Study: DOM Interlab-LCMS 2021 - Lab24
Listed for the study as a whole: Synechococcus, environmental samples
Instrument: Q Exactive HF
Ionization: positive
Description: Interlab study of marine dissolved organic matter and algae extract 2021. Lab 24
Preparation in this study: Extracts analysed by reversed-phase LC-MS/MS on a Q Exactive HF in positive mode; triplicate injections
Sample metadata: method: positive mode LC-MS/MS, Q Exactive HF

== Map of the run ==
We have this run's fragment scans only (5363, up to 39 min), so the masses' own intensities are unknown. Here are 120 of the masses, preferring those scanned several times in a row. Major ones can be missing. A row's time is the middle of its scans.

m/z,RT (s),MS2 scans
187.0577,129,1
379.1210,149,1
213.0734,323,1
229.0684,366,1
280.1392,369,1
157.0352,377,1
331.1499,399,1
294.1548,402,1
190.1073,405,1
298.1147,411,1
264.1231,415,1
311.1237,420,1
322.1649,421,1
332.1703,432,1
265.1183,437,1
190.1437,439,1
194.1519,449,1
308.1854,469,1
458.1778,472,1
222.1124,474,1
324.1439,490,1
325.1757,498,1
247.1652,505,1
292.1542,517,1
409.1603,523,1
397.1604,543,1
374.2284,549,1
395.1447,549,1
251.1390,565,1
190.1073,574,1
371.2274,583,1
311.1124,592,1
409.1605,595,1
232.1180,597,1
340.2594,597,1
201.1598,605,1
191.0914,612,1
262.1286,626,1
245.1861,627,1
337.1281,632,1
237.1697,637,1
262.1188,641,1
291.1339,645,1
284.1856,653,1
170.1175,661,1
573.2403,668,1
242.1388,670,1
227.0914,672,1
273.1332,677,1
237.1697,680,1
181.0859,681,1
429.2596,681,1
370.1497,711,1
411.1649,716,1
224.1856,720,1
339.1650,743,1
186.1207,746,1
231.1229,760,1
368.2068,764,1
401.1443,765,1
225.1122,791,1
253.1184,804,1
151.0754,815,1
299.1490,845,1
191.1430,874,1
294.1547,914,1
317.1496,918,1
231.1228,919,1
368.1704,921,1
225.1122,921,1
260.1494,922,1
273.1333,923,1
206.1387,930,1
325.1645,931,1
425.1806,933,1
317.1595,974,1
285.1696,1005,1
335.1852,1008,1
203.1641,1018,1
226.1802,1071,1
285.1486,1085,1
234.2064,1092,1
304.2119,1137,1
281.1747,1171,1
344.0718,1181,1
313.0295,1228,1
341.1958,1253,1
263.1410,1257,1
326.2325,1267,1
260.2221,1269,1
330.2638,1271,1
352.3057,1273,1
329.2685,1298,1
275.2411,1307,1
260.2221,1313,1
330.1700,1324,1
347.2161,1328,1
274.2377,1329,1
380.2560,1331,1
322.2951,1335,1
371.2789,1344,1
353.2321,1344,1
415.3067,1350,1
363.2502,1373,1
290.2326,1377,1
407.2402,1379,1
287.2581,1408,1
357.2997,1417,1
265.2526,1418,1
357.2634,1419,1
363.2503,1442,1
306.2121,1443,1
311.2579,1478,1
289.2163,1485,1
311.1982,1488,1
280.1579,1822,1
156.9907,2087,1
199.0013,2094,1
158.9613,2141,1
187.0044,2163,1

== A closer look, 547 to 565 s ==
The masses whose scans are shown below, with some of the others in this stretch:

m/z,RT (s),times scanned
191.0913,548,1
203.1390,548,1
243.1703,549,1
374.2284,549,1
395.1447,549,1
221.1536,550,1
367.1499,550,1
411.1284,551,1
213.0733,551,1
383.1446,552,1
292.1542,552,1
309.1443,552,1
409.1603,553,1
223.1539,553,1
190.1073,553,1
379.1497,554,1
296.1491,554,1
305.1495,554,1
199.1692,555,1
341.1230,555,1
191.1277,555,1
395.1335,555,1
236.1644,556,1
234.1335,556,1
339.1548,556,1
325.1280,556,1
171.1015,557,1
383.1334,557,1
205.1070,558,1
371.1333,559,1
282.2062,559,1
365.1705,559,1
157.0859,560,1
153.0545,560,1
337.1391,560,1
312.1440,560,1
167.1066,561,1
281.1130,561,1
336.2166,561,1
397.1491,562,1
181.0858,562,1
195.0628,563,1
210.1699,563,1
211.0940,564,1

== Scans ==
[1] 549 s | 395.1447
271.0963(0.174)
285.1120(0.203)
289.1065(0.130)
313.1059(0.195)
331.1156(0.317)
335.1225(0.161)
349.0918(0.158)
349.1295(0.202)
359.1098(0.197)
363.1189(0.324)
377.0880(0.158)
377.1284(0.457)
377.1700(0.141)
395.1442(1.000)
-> Losses from the precursor: CH4O to 363.1189. No confident formula. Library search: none.

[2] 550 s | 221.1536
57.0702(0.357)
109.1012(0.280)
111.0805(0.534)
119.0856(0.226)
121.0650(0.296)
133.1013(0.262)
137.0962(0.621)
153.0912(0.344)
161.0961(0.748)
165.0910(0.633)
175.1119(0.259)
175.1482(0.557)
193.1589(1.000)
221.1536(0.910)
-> Composition C14H21O2+; not identified further.
Peak assignments:
- 57.0702 C4H9+ (loss of C10H12O2)
- 109.1012 C8H13+ (loss of C6H8O2)
- 111.0805 C7H11O+ (loss of C7H10O)
- 119.0856 C9H11+ (loss of C5H10O2)
- 121.0650 C8H9O+ (loss of C6H12O)
- 133.1013 C10H13+ (loss of C4H8O2)
- 137.0962 C9H13O+ (loss of C5H8O)
- 153.0912 C9H13O2+ (loss of C5H8)
- 161.0961 C11H13O+ (loss of C3H8O)
- 165.0910 C10H13O2+ (loss of C4H8)
- 175.1119 C12H15O+ (loss of C2H6O)
- 175.1482 C13H19+ (loss of CH2O2)
- 193.1589 C13H21O+ (loss of CO)
- 221.1536 C14H21O2+ (precursor)

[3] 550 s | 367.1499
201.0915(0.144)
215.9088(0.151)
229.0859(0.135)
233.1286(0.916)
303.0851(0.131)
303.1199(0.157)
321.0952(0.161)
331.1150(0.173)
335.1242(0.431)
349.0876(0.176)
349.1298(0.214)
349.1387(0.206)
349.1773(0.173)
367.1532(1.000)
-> Tentative composition C17H23N2O7+. Another ion of the same compound would help confirm this.
Peak assignments:
- 201.0915 C13H13O2+ (loss of C4H10N2O5)
- 229.0859 C14H13O3+ (loss of C3H10N2O4)
- 233.1286 C13H17N2O2+ (loss of C4H6O5)
- 303.1199 C12H19N2O7+ (loss of C5H4)
- 335.1242 C16H19N2O6+ (loss of CH4O)
- 349.1387 C17H21N2O6+ (loss of H2O)
- 367.1532 C17H23N2O7+ (precursor)

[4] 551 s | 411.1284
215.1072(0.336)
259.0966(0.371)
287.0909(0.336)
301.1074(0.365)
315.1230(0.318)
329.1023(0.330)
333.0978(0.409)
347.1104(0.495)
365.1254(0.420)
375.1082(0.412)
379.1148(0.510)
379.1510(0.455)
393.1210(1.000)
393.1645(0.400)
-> Likely formula C19H22O10 ([M+H]+, ion C19H23O10+).
Peak assignments:
- 215.1072 C14H15O2+ (loss of C5H8O8)
- 259.0966 C15H15O4+ (loss of C4H8O6)
- 287.0909 C16H15O5+ (loss of C3H8O5)
- 301.1074 C17H17O5+ (loss of C2H6O5)
- 315.1230 C18H19O5+ (loss of CH4O5)
- 329.1023 C18H17O6+
- 333.0978 C17H17O7+ (loss of C2H6O3)
- 375.1082 C19H19O8+ (loss of 2 H2O)

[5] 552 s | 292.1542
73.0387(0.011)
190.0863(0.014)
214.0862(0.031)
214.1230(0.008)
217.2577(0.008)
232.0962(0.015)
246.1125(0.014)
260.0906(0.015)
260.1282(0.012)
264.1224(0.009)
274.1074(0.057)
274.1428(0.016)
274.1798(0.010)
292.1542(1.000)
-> Composition C16H22NO4+; not identified further.
Peak assignments:
- 190.0863 C11H12NO2+ (loss of C5H10O2)
- 214.0862 C13H12NO2+
- 214.1230 C14H16NO+ (loss of C2H6O3)
- 232.0962 C13H14NO3+ (loss of C3H8O)
- 246.1125 C14H16NO3+ (loss of C2H6O)
- 260.1282 C15H18NO3+ (loss of CH4O)
- 264.1224 C14H18NO4+ (loss of C2H4)
- 292.1542 C16H22NO4+ (precursor)

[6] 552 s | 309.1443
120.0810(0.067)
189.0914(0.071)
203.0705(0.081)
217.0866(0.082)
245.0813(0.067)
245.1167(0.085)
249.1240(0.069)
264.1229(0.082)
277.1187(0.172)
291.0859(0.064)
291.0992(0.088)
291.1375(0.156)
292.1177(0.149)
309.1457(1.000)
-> Tentative composition C15H21N2O5+.
Peak assignments:
- 120.0810 C8H10N+ (loss of C7H11NO5)
- 189.0914 C12H13O2+ (loss of C3H8N2O3)
- 203.0705 C12H11O3+ (loss of C3H10N2O2)
- 217.0866 C13H13O3+ (loss of C2H8N2O2)
- 245.0813 C14H13O4+
- 249.1240 C13H17N2O3+ (loss of C2H4O2)
- 264.1229 C14H18NO4+ (loss of CH3NO)
- 277.1187 C14H17N2O4+ (loss of CH4O)
- 292.1177 C15H18NO5+ (loss of NH3)
- 309.1457 C15H21N2O5+ (precursor)

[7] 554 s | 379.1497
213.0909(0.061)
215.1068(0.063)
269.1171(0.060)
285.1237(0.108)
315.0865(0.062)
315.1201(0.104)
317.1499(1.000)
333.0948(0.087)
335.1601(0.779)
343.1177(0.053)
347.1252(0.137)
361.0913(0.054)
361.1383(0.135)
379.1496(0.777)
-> Losses from the precursor: H2O to 361.1383, CO2 to 335.1601. Ranked ion formulas (unconfirmed): C18H23N2O7+, score 0.73. If right, neutral C18H22N2O7, [M+H]+. Under C18H23N2O7+: assigned ions: 335.1601 C17H23N2O5+, 317.1499 C17H21N2O4+, 315.0865 C17H15O6+, 285.1237 C16H17N2O3+, 269.1171 C17H17O3+, 215.1068 C14H15O2+, 213.0909 C14H13O2+. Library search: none.

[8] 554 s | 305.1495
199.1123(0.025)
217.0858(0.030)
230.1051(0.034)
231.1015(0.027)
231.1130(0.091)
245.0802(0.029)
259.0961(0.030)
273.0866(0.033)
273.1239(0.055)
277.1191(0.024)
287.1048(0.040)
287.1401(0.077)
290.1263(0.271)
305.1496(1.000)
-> Tentative composition C16H21N2O4+.
Peak assignments:
- 199.1123 C14H15O+ (loss of C2H6N2O3)
- 217.0858 C13H13O3+ (loss of C3H8N2O)
- 230.1051 C13H14N2O2+•
- 231.1015 C14H15O3+ (loss of C2H6N2O)
- 231.1130 C13H15N2O2+ (loss of C3H6O2)
- 245.0802 C14H13O4+ (loss of C2H8N2)
- 259.0961 C15H15O4+ (loss of CH6N2)
- 273.1239 C15H17N2O3+ (loss of CH4O)
- 277.1191 C14H17N2O4+ (loss of C2H4)
- 287.1401 C16H19N2O3+ (loss of H2O)
- 290.1263 C15H18N2O4+•
- 305.1496 C16H21N2O4+ (precursor)

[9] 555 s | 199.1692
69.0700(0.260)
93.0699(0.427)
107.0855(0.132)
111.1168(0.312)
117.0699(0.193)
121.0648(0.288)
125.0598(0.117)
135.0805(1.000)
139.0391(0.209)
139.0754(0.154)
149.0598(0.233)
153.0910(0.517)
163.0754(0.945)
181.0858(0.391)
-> Likely formula C12H22O2 ([M+H]+, ion C12H23O2+). Some main peaks are unassigned, so the spectrum may be mixed.

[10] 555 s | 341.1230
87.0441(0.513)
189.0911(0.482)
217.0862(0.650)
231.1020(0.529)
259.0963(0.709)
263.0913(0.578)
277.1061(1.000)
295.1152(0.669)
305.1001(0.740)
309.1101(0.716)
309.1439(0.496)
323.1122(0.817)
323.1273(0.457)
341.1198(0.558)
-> Likely formula C16H20O8 ([M+H]+, ion C16H21O8+).
Peak assignments:
- 87.0441 C4H7O2+
- 189.0911 C12H13O2+ (loss of C4H8O6)
- 217.0862 C13H13O3+ (loss of C3H8O5)
- 231.1020 C14H15O3+ (loss of C2H6O5)
- 259.0963 C15H15O4+
- 263.0913 C14H15O5+ (loss of C2H6O3)
- 323.1122 C16H19O7+ (loss of H2O)
- 341.1198 C16H21O8+ (precursor)

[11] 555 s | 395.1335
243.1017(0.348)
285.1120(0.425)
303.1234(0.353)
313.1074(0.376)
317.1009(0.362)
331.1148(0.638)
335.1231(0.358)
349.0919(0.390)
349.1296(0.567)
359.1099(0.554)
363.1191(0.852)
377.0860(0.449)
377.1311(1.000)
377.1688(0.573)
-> Composition C19H23O9+; not identified further. A better scan would help confirm this.

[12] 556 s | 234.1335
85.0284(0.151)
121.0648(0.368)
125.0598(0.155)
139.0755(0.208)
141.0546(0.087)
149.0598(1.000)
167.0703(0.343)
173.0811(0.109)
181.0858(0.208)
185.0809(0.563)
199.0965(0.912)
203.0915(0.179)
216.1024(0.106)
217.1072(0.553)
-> Composition C10H20NO5+; not identified further.
Peak assignments:
- 85.0284 C4H5O2+ (loss of C6H15NO3)
- 121.0648 C8H9O+
- 125.0598 C7H9O2+
- 139.0755 C8H11O2+
- 141.0546 C7H9O3+
- 149.0598 C9H9O2+
- 167.0703 C9H11O3+
- 173.0811 C8H13O4+ (loss of C2H7NO)
- 181.0858 C10H13O3+ (loss of 2 H2O + NH3)
- 185.0809 C9H13O4+
- 199.0965 C10H15O4+ (loss of H2O + NH3)
- 203.0915 C9H15O5+ (loss of CH5N)
- 217.1072 C10H17O5+ (loss of NH3)

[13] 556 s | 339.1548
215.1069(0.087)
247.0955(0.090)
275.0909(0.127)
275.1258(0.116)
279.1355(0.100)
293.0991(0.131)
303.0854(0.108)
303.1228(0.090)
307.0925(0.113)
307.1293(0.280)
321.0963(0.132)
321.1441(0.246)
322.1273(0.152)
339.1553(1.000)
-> Tentative composition C16H23N2O6+.
Peak assignments:
- 215.1069 C14H15O2+ (loss of C2H8N2O4)
- 275.0909 C15H15O5+
- 307.1293 C15H19N2O5+ (loss of CH4O)
- 321.1441 C16H21N2O5+ (loss of H2O)
- 339.1553 C16H23N2O6+ (precursor)

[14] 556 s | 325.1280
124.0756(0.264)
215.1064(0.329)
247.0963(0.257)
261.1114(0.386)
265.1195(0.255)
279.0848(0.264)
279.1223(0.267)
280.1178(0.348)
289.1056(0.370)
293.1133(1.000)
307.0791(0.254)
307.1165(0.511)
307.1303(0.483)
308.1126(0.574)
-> Likely formula C16H20O7 ([M+H]+, ion C16H21O7+).

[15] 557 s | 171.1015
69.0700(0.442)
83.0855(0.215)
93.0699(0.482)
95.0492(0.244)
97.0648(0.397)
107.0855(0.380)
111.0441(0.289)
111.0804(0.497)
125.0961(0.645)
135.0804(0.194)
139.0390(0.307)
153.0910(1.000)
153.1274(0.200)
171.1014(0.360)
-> Likely formula C9H14O3 ([M+H]+, ion C9H15O3+).
Peak assignments:
- 69.0700 C5H9+ (loss of C4H6O3)
- 83.0855 C6H11+ (loss of C3H4O3)
- 93.0699 C7H9+ (loss of C2H6O3)
- 95.0492 C6H7O+ (loss of C3H8O2)
- 97.0648 C6H9O+ (loss of C3H6O2)
- 107.0855 C8H11+ (loss of CH2O2 + H2O)
- 111.0441 C6H7O2+ (loss of C3H8O)
- 111.0804 C7H11O+ (loss of C2H4O2)
- 125.0961 C8H13O+ (loss of CH2O2)
- 135.0804 C9H11O+ (loss of 2 H2O)
- 153.0910 C9H13O2+ (loss of H2O)
- 171.1014 C9H15O3+ (precursor)

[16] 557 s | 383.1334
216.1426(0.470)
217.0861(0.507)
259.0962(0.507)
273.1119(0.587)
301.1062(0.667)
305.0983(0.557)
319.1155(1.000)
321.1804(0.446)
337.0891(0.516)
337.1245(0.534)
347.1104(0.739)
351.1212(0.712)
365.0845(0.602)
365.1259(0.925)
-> Likely formula C18H22O9 ([M+H]+, ion C18H23O9+). A better scan would help confirm this.
Peak assignments:
- 217.0861 C13H13O3+ (loss of C5H10O6)
- 259.0962 C15H15O4+ (loss of C3H8O5)
- 273.1119 C16H17O4+ (loss of C2H6O5)

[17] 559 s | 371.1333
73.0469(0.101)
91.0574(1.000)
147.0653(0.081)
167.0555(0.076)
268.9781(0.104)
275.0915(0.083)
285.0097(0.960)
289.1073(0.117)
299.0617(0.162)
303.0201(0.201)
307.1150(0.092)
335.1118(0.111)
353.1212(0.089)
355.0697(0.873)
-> Likely siloxane background ion.

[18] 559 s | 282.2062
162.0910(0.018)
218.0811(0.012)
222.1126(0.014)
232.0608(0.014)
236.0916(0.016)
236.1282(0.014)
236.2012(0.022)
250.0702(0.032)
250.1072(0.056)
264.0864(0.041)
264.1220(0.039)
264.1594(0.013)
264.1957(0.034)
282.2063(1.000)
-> Tentative composition C16H28NO3+. This spectrum alone may not be enough to confirm it.

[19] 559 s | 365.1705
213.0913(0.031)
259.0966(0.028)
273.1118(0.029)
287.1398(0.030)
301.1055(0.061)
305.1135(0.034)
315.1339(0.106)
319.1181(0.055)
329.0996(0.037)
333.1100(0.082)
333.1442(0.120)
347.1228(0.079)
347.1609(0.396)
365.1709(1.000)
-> Tentative composition C18H25N2O6+. This spectrum alone may not be enough to confirm it.
Peak assignments:
- 213.0913 C14H13O2+ (loss of C4H12N2O4)
- 259.0966 C15H15O4+ (loss of C3H10N2O2)
- 273.1118 C16H17O4+ (loss of C2H8N2O2)
- 287.1398 C16H19N2O3+ (loss of C2H6O3)
- 305.1135 C15H17N2O5+ (loss of C3H8O)
- 315.1339 C17H19N2O4+
- 319.1181 C17H19O6+ (loss of CH6N2)
- 333.1442 C17H21N2O5+ (loss of CH4O)
- 347.1609 C18H23N2O5+ (loss of H2O)
- 365.1709 C18H25N2O6+ (precursor)

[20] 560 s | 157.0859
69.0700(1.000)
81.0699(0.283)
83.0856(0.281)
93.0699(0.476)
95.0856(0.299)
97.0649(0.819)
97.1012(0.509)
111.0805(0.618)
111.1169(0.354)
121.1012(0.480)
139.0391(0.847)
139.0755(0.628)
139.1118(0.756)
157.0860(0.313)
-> Likely formula C8H12O3 ([M+H]+, ion C8H13O3+).
Peak assignments:
- 69.0700 C5H9+ (loss of C3H4O3)
- 81.0699 C6H9+ (loss of C2H4O3)
- 83.0856 C6H11+ (loss of C2H2O3)
- 93.0699 C7H9+ (loss of CH2O2 + H2O)
- 95.0856 C7H11+ (loss of CH2O3)
- 97.0649 C6H9O+ (loss of C2H4O2)
- 111.0805 C7H11O+ (loss of CH2O2)
- 139.0755 C8H11O2+ (loss of H2O)
- 157.0860 C8H13O3+ (precursor)

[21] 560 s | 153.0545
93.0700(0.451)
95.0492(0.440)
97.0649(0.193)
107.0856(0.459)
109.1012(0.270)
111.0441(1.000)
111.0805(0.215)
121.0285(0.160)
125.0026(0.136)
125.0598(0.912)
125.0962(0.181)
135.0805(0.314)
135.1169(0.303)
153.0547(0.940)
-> Likely formula C8H8O3 ([M+H]+, ion C8H9O3+).
Peak assignments:
- 95.0492 C6H7O+ (loss of C2H2O2)
- 97.0649 C6H9O+ (loss of C2O2)
- 111.0441 C6H7O2+ (loss of C2H2O)
- 121.0285 C7H5O2+ (loss of CH4O)
- 125.0598 C7H9O2+ (loss of CO)
- 153.0547 C8H9O3+ (precursor)

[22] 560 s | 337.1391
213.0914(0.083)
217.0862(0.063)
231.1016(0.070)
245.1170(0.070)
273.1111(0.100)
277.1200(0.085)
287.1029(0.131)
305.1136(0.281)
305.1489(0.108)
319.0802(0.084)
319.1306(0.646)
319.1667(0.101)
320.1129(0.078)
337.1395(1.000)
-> Composition C16H21N2O6+; not identified further.

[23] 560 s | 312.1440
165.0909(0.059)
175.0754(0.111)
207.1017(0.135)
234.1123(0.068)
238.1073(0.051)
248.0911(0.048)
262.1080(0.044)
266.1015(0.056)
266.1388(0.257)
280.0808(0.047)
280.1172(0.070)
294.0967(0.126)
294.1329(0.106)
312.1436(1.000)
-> Likely formula C15H21NO6 ([M+H]+, ion C15H22NO6+).
Candidates for C15H21NO6 [M+H]+, with the chance of each:
- Domoic acid, CC(=CC=CC(C)C(=O)O)C1CNC(C(=O)O)C1CC(=O)O: 0.21
- something else: 0.79
Peak assignments:
- 165.0909 C10H13O2+ (loss of C5H9NO4)
- 175.0754 C11H11O2+ (loss of C4H11NO4)
- 207.1017 C12H15O3+ (loss of C3H7NO3)
- 234.1123 C13H16NO3+ (loss of C2H6O3)
- 238.1073 C12H16NO4+ (loss of C3H6O2)
- 248.0911 C13H14NO4+
- 262.1080 C14H16NO4+
- 266.1388 C14H20NO4+ (loss of CH2O2)
- 280.1172 C14H18NO5+ (loss of CH4O)
- 294.1329 C15H20NO5+ (loss of H2O)
- 312.1436 C15H22NO6+ (precursor)

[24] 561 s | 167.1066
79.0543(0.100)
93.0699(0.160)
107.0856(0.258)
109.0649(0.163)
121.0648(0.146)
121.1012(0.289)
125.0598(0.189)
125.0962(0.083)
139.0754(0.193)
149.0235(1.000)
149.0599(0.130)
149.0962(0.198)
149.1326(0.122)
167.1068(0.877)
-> Likely formula C10H14O2 ([M+H]+, ion C10H15O2+).
Peak assignments:
- 79.0543 C6H7+ (loss of C4H8O2)
- 93.0699 C7H9+ (loss of C3H6O2)
- 107.0856 C8H11+ (loss of C2H4O2)
- 109.0649 C7H9O+ (loss of C3H6O)
- 121.0648 C8H9O+ (loss of C2H6O)
- 121.1012 C9H13+ (loss of CH2O2)
- 125.0598 C7H9O2+ (loss of C3H6)
- 125.0962 C8H13O+ (loss of C2H2O)
- 139.0754 C8H11O2+ (loss of C2H4)
- 149.0962 C10H13O+ (loss of H2O)
- 167.1068 C10H15O2+ (precursor)

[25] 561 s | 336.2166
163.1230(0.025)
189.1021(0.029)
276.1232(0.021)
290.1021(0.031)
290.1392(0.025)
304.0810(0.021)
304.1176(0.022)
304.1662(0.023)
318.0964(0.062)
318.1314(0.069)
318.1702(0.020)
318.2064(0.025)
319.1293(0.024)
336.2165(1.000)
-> Likely metal adduct ion.

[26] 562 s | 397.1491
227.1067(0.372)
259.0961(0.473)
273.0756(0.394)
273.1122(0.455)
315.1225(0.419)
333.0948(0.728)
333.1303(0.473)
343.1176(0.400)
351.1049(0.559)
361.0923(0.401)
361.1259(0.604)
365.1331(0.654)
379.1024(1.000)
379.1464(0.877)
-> Likely formula C19H24O9 ([M+H]+, ion C19H25O9+).
Peak assignments:
- 227.1067 C15H15O2+ (loss of C4H10O7)
- 259.0961 C15H15O4+ (loss of C4H10O5)
- 273.1122 C16H17O4+ (loss of C3H8O5)
- 315.1225 C18H19O5+
- 343.1176 C19H19O6+ (loss of 3 H2O)

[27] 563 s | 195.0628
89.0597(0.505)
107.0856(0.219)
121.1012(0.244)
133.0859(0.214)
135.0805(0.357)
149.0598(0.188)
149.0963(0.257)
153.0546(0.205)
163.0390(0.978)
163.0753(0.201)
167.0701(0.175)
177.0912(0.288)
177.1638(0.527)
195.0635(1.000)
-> Composition C8H12NaO4+; not identified further. Another ion of the same compound would help confirm this.

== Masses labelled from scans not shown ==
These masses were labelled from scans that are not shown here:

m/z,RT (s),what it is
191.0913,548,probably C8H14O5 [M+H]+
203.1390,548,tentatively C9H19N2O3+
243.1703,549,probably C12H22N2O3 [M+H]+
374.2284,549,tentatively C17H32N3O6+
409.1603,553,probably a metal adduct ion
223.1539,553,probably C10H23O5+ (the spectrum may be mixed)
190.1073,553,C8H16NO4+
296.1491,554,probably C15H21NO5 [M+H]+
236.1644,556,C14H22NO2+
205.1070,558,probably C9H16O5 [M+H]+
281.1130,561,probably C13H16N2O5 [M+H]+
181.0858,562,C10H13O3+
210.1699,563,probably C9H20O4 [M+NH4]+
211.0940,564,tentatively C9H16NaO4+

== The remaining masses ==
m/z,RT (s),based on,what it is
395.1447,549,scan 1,unknown
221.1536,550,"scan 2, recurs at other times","C14H21O2+ (perhaps background, or a peak's tail)"
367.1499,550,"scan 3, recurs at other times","tentatively C17H23N2O7+ (perhaps background, or a peak's tail)"
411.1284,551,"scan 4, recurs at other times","probably C19H22O10 [M+H]+ (perhaps background, or a peak's tail)"
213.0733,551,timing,probably [M+Na]+ of the molecule that gives 191.0913 (C8H14O5)
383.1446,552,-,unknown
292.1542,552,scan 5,C16H22NO4+
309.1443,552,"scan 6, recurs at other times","tentatively C15H21N2O5+ (perhaps background, or a peak's tail)"
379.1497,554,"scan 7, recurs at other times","unknown (perhaps background, or a peak's tail)"
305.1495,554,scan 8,tentatively C16H21N2O4+
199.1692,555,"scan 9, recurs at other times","probably C12H22O2 [M+H]+ (the spectrum may be mixed) (perhaps background, or a peak's tail)"
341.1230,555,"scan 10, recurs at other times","probably C16H20O8 [M+H]+ (perhaps background, or a peak's tail)"
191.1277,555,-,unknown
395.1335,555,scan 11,probably C19H23O9+
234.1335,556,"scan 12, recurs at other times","C10H20NO5+ (perhaps background, or a peak's tail)"
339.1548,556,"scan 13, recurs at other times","tentatively C16H23N2O6+ (perhaps background, or a peak's tail)"
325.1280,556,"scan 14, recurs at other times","probably C16H20O7 [M+H]+ (perhaps background, or a peak's tail)"
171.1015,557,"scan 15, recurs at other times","probably C9H14O3 [M+H]+ (perhaps background, or a peak's tail)"
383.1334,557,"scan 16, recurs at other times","probably C18H22O9 [M+H]+ (perhaps background, or a peak's tail)"
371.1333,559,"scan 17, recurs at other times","probably a siloxane background ion (perhaps background, or a peak's tail)"
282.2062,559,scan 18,tentatively C16H28NO3+
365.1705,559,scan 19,tentatively C18H25N2O6+
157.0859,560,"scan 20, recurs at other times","probably C8H12O3 [M+H]+ (perhaps background, or a peak's tail)"
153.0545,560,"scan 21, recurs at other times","probably C8H8O3 [M+H]+ (perhaps background, or a peak's tail)"
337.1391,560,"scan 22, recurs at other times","probably C16H21N2O6+ (perhaps background, or a peak's tail)"
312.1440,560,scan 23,probably C15H21NO6 [M+H]+
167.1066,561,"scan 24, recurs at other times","probably C10H14O2 [M+H]+ (perhaps background, or a peak's tail)"
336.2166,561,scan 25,probably a metal adduct ion
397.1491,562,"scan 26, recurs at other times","probably C19H24O9 [M+H]+ (perhaps background, or a peak's tail)"
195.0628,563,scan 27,probably C8H12NaO4+

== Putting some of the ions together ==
- At 548 s, 2 masses probably come from one molecule, C8H14O5: 191.0913 [M+H]+ and 213.0733 [M+Na]+.